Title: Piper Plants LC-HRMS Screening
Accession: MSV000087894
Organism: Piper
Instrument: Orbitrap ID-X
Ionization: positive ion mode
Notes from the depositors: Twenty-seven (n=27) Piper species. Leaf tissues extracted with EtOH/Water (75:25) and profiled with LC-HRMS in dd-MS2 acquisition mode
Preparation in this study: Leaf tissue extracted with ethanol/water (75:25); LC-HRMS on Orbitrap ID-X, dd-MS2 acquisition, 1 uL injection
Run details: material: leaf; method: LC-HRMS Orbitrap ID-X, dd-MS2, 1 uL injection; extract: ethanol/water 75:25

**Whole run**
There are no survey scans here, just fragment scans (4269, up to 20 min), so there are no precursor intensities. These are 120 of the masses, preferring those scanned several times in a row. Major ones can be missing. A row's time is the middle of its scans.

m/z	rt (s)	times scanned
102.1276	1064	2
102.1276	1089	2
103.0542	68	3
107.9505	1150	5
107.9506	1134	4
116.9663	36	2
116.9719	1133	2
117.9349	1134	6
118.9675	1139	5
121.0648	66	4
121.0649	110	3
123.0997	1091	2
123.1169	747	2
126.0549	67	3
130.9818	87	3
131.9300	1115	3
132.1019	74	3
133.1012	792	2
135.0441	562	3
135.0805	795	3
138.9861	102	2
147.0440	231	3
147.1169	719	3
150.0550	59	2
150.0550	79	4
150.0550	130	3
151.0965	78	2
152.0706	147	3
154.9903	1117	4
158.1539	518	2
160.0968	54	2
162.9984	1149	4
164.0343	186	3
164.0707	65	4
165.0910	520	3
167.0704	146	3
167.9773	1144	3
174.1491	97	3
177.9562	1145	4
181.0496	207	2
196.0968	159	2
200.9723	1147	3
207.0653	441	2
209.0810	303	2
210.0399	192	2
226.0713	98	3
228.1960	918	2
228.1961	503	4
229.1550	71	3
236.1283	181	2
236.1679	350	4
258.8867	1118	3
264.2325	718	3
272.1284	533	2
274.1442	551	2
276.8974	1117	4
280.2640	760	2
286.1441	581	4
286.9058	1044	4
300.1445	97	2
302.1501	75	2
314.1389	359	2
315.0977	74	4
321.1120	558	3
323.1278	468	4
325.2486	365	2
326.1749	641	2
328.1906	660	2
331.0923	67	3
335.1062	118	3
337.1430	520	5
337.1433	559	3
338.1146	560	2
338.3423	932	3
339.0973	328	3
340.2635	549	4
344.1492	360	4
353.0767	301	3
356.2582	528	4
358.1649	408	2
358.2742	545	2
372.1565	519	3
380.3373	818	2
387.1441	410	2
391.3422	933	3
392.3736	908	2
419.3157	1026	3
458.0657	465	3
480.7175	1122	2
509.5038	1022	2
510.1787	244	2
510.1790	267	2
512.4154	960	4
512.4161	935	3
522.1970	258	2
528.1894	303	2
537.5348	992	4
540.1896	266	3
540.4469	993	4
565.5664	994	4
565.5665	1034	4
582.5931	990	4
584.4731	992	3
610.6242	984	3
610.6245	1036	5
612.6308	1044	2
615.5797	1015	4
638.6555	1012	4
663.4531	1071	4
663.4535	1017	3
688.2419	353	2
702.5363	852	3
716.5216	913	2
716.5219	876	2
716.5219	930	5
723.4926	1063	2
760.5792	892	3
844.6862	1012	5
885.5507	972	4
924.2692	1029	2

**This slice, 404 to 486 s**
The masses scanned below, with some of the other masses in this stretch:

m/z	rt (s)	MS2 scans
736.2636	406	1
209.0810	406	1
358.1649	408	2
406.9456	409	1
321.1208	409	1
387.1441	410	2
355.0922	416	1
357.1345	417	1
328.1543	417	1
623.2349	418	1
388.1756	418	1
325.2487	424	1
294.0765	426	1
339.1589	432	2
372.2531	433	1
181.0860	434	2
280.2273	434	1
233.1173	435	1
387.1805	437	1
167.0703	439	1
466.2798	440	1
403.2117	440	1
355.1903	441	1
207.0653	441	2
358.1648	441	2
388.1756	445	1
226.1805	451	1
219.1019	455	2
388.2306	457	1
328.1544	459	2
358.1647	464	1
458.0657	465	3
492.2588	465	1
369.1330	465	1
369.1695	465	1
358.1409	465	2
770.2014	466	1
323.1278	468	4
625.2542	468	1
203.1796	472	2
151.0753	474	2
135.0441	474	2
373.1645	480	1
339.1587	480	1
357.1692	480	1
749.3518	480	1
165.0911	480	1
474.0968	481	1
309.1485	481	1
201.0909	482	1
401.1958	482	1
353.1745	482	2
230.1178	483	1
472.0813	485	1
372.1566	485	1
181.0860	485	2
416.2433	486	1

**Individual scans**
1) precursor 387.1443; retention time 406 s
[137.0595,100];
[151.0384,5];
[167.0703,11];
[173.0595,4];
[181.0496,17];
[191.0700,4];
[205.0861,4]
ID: Composition C21H23O7+; not identified further. Confidence 1.00.
Peak assignments: 137.0595 C8H9O2+; 151.0384 C8H7O3+; 167.0703 C9H11O3+; 173.0595 C11H9O2+; 181.0496 C9H9O4+; 191.0700 C11H11O3+

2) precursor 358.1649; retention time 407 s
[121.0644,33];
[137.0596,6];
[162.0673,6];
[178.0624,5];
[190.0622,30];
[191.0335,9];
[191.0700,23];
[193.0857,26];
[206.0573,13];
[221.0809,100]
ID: Composition C20H24NO5+; not identified further. Confidence 1.00.
Peak assignments: 121.0644 C8H9O+; 137.0596 C8H9O2+; 190.0622 C11H10O3+•; 191.0335 C10H7O4+; 191.0700 C11H11O3+; 193.0857 C11H13O3+; 206.0573 C11H10O4+•; 221.0809 C12H13O4+

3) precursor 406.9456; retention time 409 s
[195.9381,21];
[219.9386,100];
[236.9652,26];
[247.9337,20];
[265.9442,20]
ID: Reads as inorganic or metal-containing ion. Confidence 0.65.

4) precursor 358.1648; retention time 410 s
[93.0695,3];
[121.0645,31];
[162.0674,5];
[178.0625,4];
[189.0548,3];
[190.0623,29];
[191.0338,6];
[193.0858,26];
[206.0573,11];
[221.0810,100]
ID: Composition C20H24NO5+; not identified further. Confidence 1.00.
Peak assignments: 121.0645 C8H9O+; 190.0623 C11H10O3+•; 191.0338 C10H7O4+; 193.0858 C11H13O3+; 206.0573 C11H10O4+•; 221.0810 C12H13O4+

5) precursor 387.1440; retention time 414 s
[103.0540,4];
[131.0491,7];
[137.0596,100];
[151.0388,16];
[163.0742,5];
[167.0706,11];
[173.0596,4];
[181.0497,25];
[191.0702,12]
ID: Composition C21H23O7+; not identified further. Confidence 1.00.
Peak assignments: 131.0491 C9H7O+; 137.0596 C8H9O2+; 151.0388 C8H7O3+; 163.0742 C10H11O2+; 167.0706 C9H11O3+; 173.0596 C11H9O2+; 181.0497 C9H9O4+; 191.0702 C11H11O3+

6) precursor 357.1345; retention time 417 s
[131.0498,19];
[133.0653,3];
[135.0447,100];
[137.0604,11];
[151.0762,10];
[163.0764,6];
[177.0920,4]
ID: Ion formula probably C20H21O6+. This scan alone may not settle the call. Confidence 0.81.
Peak assignments: 131.0498 C9H7O+; 135.0447 C8H7O2+; 137.0604 C8H9O2+
Possible structures for C20H20O6 [M+H]+ (probability): Balanophonin, COc1cc(C2Oc3c(OC)cc(C=CC=O)cc3C2CO)ccc1O (0.14); Acutissimalignan b, COc1cc(C=C2C(=O)OCC2Cc2ccc(O)c(OC)c2)ccc1O (0.12); not listed (0.74)

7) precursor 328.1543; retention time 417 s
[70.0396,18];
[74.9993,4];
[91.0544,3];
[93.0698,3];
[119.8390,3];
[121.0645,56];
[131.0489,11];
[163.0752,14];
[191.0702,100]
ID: Composition C19H22NO4+; not identified further. Confidence 1.00.
Peak assignments: 121.0645 C8H9O+; 131.0489 C9H7O+; 163.0752 C10H11O2+; 191.0702 C11H11O3+

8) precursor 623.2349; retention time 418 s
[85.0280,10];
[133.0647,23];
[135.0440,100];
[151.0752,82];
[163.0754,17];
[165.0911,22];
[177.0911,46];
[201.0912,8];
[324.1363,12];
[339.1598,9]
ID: Small ions: 165.0911 C10H13O2+, 151.0752 C9H11O2+, 85.0280 C4H5O2+. Tentative formulas, best first: C30H39O14+ 0.46. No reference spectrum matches.

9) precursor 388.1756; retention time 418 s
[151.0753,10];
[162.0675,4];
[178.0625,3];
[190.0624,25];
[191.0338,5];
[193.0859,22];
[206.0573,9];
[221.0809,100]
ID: Composition C21H26NO6+; not identified further. Confidence 1.00. Likely class: Cinnamic acids and derivatives.
Peak assignments: 151.0753 C9H11O2+; 190.0624 C11H10O3+•; 191.0338 C10H7O4+; 193.0859 C11H13O3+; 221.0809 C12H13O4+

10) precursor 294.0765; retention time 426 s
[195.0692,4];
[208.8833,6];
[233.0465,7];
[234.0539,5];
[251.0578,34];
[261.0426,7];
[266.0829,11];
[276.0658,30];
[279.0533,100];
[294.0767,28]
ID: Likely formula C17H11NO4 ([M+H]+, ion C17H12NO4+).

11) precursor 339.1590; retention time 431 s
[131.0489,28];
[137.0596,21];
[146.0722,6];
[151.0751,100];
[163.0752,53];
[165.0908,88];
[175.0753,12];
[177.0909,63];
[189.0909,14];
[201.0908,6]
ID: Composition C21H23O4+; not identified further. Confidence 0.99.
Peak assignments: 131.0489 C9H7O+; 137.0596 C8H9O2+; 151.0751 C9H11O2+; 163.0752 C10H11O2+; 165.0908 C10H13O2+; 175.0753 C11H11O2+; 177.0909 C11H13O2+; 189.0909 C12H13O2+; 201.0908 C13H13O2+

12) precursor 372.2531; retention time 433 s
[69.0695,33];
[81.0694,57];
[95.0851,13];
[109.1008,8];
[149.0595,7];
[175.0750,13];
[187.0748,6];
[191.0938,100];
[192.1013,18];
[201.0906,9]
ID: Ion formula probably C23H34NO3+. Confidence 0.82.
Peak assignments: 69.0695 C5H9+; 81.0694 C6H9+; 95.0851 C7H11+; 109.1008 C8H13+; 149.0595 C9H9O2+; 175.0750 C11H11O2+; 187.0748 C12H11O2+; 191.0938 C11H13NO2+•; 192.1013 C11H14NO2+; 201.0906 C13H13O2+

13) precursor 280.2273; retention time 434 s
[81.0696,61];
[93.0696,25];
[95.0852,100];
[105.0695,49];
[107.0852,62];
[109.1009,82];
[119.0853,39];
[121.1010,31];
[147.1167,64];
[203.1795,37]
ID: Ion formula probably C17H30NO2+. Confidence 0.78.
Peak assignments: 81.0696 C6H9+; 93.0696 C7H9+; 95.0852 C7H11+; 105.0695 C8H9+; 107.0852 C8H11+; 109.1009 C8H13+; 119.0853 C9H11+; 121.1010 C9H13+; 147.1167 C11H15+; 203.1795 C15H23+

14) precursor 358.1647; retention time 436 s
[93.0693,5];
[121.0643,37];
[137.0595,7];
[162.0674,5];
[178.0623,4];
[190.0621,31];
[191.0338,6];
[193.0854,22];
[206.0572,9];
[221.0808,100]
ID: Composition C20H24NO5+; not identified further. Confidence 1.00. Likely class: Cinnamic acids and derivatives.
Peak assignments: 93.0693 C7H9+; 121.0643 C8H9O+; 137.0595 C8H9O2+; 190.0621 C11H10O3+•; 191.0338 C10H7O4+; 193.0854 C11H13O3+; 221.0808 C12H13O4+

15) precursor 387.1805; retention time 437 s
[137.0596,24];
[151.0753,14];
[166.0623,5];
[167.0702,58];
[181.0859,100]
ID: Composition C22H27O6+; not identified further. Confidence 1.00.
Peak assignments: 137.0596 C8H9O2+; 151.0753 C9H11O2+; 167.0702 C9H11O3+; 181.0859 C10H13O3+

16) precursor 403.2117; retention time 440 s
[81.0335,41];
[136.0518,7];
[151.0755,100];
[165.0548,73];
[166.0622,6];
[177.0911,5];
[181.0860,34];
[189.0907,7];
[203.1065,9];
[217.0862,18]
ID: Likely formula C23H30O6 ([M+H]+, ion C23H31O6+). Confidence 0.75.
Peak assignments: 81.0335 C5H5O+; 151.0755 C9H11O2+; 165.0548 C9H9O3+; 177.0911 C11H13O2+; 181.0860 C10H13O3+; 189.0907 C12H13O2+; 203.1065 C13H15O2+; 217.0862 C13H13O3+

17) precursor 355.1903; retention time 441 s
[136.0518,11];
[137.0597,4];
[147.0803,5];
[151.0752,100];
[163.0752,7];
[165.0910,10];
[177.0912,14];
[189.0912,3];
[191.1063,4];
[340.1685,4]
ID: Composition C22H27O4+; not identified further. Confidence 0.99.
Peak assignments: 136.0518 C8H8O2+•; 137.0597 C8H9O2+; 147.0803 C10H11O+; 151.0752 C9H11O2+; 163.0752 C10H11O2+; 165.0910 C10H13O2+; 177.0912 C11H13O2+

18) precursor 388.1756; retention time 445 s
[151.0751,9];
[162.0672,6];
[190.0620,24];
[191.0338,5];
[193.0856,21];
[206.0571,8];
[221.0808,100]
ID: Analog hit: n-feruloyl-3-methoxytyramine | COc1cc(C=CC(O)=NCCc2ccc(O)c(OC)c2)ccc1O | [M+H]+ | delta +44.0262 | +C2H4O. That gives C21H25NO6 ([M+H]+). The formula is firmer than the structure.
Peak assignments: 151.0751 C9H11O2+; 190.0620 C11H10O3+•; 193.0856 C11H13O3+; 221.0808 C12H13O4+

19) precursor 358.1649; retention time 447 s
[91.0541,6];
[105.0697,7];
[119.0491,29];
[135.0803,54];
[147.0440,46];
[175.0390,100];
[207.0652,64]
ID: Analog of N-trans-Sinapoyltyramine (COc1cc(C=CC(=O)NCCc2ccc(O)cc2)cc(OC)c1O); mass difference +14.0157, +CH2. So [M+H]+ of C20H23NO5. The formula is firmer than the structure.
Peak assignments: 91.0541 C7H7+; 105.0697 C8H9+; 119.0491 C8H7O+; 135.0803 C9H11O+; 147.0440 C9H7O2+; 175.0390 C10H7O3+; 207.0652 C11H11O4+

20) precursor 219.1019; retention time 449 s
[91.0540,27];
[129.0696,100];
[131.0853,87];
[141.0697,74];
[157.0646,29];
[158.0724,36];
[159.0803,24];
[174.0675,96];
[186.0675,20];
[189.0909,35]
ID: Composition C13H15O3+; not identified further. Confidence 1.00.
Peak assignments: 91.0540 C7H7+; 129.0696 C10H9+; 131.0853 C10H11+; 141.0697 C11H9+; 157.0646 C11H9O+; 158.0724 C11H10O+•; 159.0803 C11H11O+; 174.0675 C11H10O2+•; 186.0675 C12H10O2+•; 189.0909 C12H13O2+

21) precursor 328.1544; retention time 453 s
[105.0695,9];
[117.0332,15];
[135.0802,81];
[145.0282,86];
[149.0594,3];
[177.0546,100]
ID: Composition C19H22NO4+; not identified further. Confidence 1.00. Likely class: Phenols.
Peak assignments: 105.0695 C8H9+; 117.0332 C8H5O+; 135.0802 C9H11O+; 145.0282 C9H5O2+; 177.0546 C10H9O3+

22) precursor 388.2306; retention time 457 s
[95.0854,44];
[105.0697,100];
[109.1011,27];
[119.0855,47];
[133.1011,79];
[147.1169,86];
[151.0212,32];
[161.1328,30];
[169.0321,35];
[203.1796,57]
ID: Ion formula probably C23H34NO2S+. Confidence 0.78.
Peak assignments: 95.0854 C7H11+; 105.0697 C8H9+; 109.1011 C8H13+; 119.0855 C9H11+; 133.1011 C10H13+; 147.1169 C11H15+; 151.0212 C8H7OS+; 161.1328 C12H17+; 169.0321 C8H9O2S+; 203.1796 C15H23+

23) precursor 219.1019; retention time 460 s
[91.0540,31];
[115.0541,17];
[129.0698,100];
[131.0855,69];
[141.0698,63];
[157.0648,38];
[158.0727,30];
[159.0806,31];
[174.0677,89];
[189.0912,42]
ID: Composition C13H15O3+; not identified further. Confidence 1.00.
Peak assignments: 91.0540 C7H7+; 115.0541 C9H7+; 129.0698 C10H9+; 131.0855 C10H11+; 141.0698 C11H9+; 157.0648 C11H9O+; 158.0727 C11H10O+•; 159.0806 C11H11O+; 174.0677 C11H10O2+•; 189.0912 C12H13O2+

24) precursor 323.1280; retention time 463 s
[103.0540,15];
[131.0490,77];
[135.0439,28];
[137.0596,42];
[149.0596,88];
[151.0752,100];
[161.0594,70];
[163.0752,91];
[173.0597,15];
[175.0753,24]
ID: Composition C20H19O4+; not identified further. Confidence 1.00.
Peak assignments: 103.0540 C8H7+; 131.0490 C9H7O+; 135.0439 C8H7O2+; 137.0596 C8H9O2+; 149.0596 C9H9O2+; 151.0752 C9H11O2+; 161.0594 C10H9O2+; 163.0752 C10H11O2+; 173.0597 C11H9O2+; 175.0753 C11H11O2+

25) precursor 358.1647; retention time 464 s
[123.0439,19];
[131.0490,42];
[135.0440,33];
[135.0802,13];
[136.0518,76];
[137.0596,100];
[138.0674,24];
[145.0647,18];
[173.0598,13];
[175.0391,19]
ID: Composition C20H24NO5+; not identified further. Confidence 1.00.
Peak assignments: 123.0439 C7H7O2+; 131.0490 C9H7O+; 135.0440 C8H7O2+; 135.0802 C9H11O+; 136.0518 C8H8O2+•; 137.0596 C8H9O2+; 138.0674 C8H10O2+•; 145.0647 C10H9O+; 173.0598 C11H9O2+; 175.0391 C10H7O3+

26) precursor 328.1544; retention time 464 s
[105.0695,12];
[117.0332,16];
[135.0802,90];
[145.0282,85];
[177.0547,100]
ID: Composition C19H22NO4+; not identified further. Confidence 1.00. Likely class: Phenols.
Peak assignments: 105.0695 C8H9+; 117.0332 C8H5O+; 135.0802 C9H11O+; 145.0282 C9H5O2+; 177.0547 C10H9O3+

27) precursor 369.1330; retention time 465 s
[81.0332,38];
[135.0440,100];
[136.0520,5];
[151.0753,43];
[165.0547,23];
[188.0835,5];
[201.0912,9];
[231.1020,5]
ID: Likely formula C21H20O6 ([M+H]+, ion C21H21O6+). Confidence 0.81.
Peak assignments: 81.0332 C5H5O+; 135.0440 C8H7O2+; 151.0753 C9H11O2+; 165.0547 C9H9O3+; 201.0912 C13H13O2+; 231.1020 C14H15O3+
Possible structures for C21H20O6 [M+H]+ (probability): Kaerophyllin, COc1ccc(C=C2C(=O)OCC2Cc2ccc3c(c2)OCO3)cc1OC (0.13); Suchilactone, COc1ccc(CC2COC(=O)C2=Cc2ccc3c(c2)OCO3)cc1OC (0.05); not listed (0.82)

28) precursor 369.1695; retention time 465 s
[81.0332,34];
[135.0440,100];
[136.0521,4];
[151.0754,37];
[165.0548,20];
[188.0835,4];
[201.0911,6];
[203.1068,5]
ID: Ion formula probably C22H25O5+. Confidence 0.79.
Peak assignments: 81.0332 C5H5O+; 135.0440 C8H7O2+; 151.0754 C9H11O2+; 165.0548 C9H9O3+; 201.0911 C13H13O2+; 203.1068 C13H15O2+

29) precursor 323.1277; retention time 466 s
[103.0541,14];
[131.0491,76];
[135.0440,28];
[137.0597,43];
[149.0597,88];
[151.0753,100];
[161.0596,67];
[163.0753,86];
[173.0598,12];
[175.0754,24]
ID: Composition C20H19O4+; not identified further. Confidence 1.00.
Peak assignments: 103.0541 C8H7+; 131.0491 C9H7O+; 135.0440 C8H7O2+; 137.0597 C8H9O2+; 149.0597 C9H9O2+; 151.0753 C9H11O2+; 161.0596 C10H9O2+; 163.0753 C10H11O2+; 173.0598 C11H9O2+; 175.0754 C11H11O2+

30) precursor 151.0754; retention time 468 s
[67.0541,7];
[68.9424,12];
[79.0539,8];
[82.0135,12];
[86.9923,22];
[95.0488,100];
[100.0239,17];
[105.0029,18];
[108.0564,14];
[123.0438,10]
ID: Composition C9H11O2+; not identified further. Confidence 1.00.
Peak assignments: 67.0541 C5H7+; 79.0539 C6H7+; 95.0488 C6H7O+; 108.0564 C7H8O+•; 123.0438 C7H7O2+

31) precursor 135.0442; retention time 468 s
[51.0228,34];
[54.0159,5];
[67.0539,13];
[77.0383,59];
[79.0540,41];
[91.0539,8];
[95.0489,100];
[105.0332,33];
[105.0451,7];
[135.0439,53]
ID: Composition C8H7O2+; not identified further. Confidence 1.00.
Peak assignments: 51.0228 C4H3+; 77.0383 C6H5+; 79.0540 C6H7+; 91.0539 C7H7+; 105.0332 C7H5O+; 135.0439 C8H7O2+ (precursor)

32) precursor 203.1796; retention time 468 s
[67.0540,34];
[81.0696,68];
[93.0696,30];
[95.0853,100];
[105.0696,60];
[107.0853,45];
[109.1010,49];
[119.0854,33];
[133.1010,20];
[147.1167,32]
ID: Composition C15H23+; not identified further. Confidence 1.00.
Peak assignments: 67.0540 C5H7+; 81.0696 C6H9+; 93.0696 C7H9+; 95.0853 C7H11+; 105.0696 C8H9+; 107.0853 C8H11+; 109.1010 C8H13+; 119.0854 C9H11+; 133.1010 C10H13+; 147.1167 C11H15+

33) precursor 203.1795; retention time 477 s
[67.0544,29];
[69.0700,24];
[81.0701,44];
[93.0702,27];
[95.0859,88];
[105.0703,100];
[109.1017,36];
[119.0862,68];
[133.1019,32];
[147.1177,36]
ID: Composition C15H23+; not identified further. Confidence 1.00.
Peak assignments: 67.0544 C5H7+; 69.0700 C5H9+; 81.0701 C6H9+; 93.0702 C7H9+; 95.0859 C7H11+; 105.0703 C8H9+; 109.1017 C8H13+; 119.0862 C9H11+; 133.1019 C10H13+

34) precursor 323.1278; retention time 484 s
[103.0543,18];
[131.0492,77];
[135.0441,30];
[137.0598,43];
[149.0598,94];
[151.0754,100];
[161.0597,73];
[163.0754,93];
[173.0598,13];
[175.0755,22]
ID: Composition C20H19O4+; not identified further. Confidence 1.00.
Peak assignments: 103.0543 C8H7+; 131.0492 C9H7O+; 135.0441 C8H7O2+; 137.0598 C8H9O2+; 149.0598 C9H9O2+; 151.0754 C9H11O2+; 161.0597 C10H9O2+; 163.0754 C10H11O2+; 173.0598 C11H9O2+; 175.0755 C11H11O2+

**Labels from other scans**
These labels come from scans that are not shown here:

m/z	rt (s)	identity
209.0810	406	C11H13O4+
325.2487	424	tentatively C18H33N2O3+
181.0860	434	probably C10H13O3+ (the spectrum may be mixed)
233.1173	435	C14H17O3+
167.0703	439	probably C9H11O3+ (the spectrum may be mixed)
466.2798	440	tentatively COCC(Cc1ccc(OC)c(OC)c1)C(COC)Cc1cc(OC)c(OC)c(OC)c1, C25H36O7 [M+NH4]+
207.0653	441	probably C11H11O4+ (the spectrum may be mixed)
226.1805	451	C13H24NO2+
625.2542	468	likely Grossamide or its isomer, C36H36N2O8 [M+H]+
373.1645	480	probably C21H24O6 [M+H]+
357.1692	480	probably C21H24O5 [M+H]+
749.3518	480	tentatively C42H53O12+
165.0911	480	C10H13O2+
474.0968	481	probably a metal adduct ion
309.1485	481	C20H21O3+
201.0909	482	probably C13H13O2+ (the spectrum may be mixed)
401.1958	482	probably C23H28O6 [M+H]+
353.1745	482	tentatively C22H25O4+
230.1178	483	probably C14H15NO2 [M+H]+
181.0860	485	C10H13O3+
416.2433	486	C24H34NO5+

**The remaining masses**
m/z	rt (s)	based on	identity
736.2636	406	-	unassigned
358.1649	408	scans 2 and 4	C20H24NO5+
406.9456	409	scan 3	probably an inorganic or metal-containing ion
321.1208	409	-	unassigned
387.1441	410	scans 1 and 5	C21H23O7+
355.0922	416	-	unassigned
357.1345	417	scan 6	tentatively C20H21O6+
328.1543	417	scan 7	C19H22NO4+
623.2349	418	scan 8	unassigned
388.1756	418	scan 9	C21H26NO6+
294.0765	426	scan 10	probably C17H11NO4 [M+H]+
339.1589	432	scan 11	C21H23O4+
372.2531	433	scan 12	tentatively C23H34NO3+
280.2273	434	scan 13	tentatively C17H30NO2+
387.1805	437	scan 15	C22H27O6+
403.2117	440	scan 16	probably C23H30O6 [M+H]+
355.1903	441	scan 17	C22H27O4+
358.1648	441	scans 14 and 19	probably C20H23NO5 [M+H]+
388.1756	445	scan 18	probably C21H25NO6 [M+H]+
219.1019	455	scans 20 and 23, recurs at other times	C13H15O3+ (perhaps background, or a peak's tail)
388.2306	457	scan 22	tentatively C23H34NO2S+
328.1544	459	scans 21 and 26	C19H22NO4+
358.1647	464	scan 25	C20H24NO5+
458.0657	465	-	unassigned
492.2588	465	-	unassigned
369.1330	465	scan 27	probably C21H20O6 [M+H]+
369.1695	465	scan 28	tentatively C22H25O5+
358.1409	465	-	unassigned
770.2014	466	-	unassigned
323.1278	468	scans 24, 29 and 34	C20H19O4+
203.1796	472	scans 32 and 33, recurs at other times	C15H23+ (perhaps background, or a peak's tail)
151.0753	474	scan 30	C9H11O2+
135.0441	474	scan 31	C8H7O2+
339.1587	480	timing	probably [M+H-H2O]+ of the molecule that gives 357.1692 (C21H24O5)
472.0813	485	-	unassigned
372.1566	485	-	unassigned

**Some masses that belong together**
- At 480 s, 2 masses probably come from one molecule, C21H24O5: 357.1692 [M+H]+ and 339.1587 [M+H-H2O]+.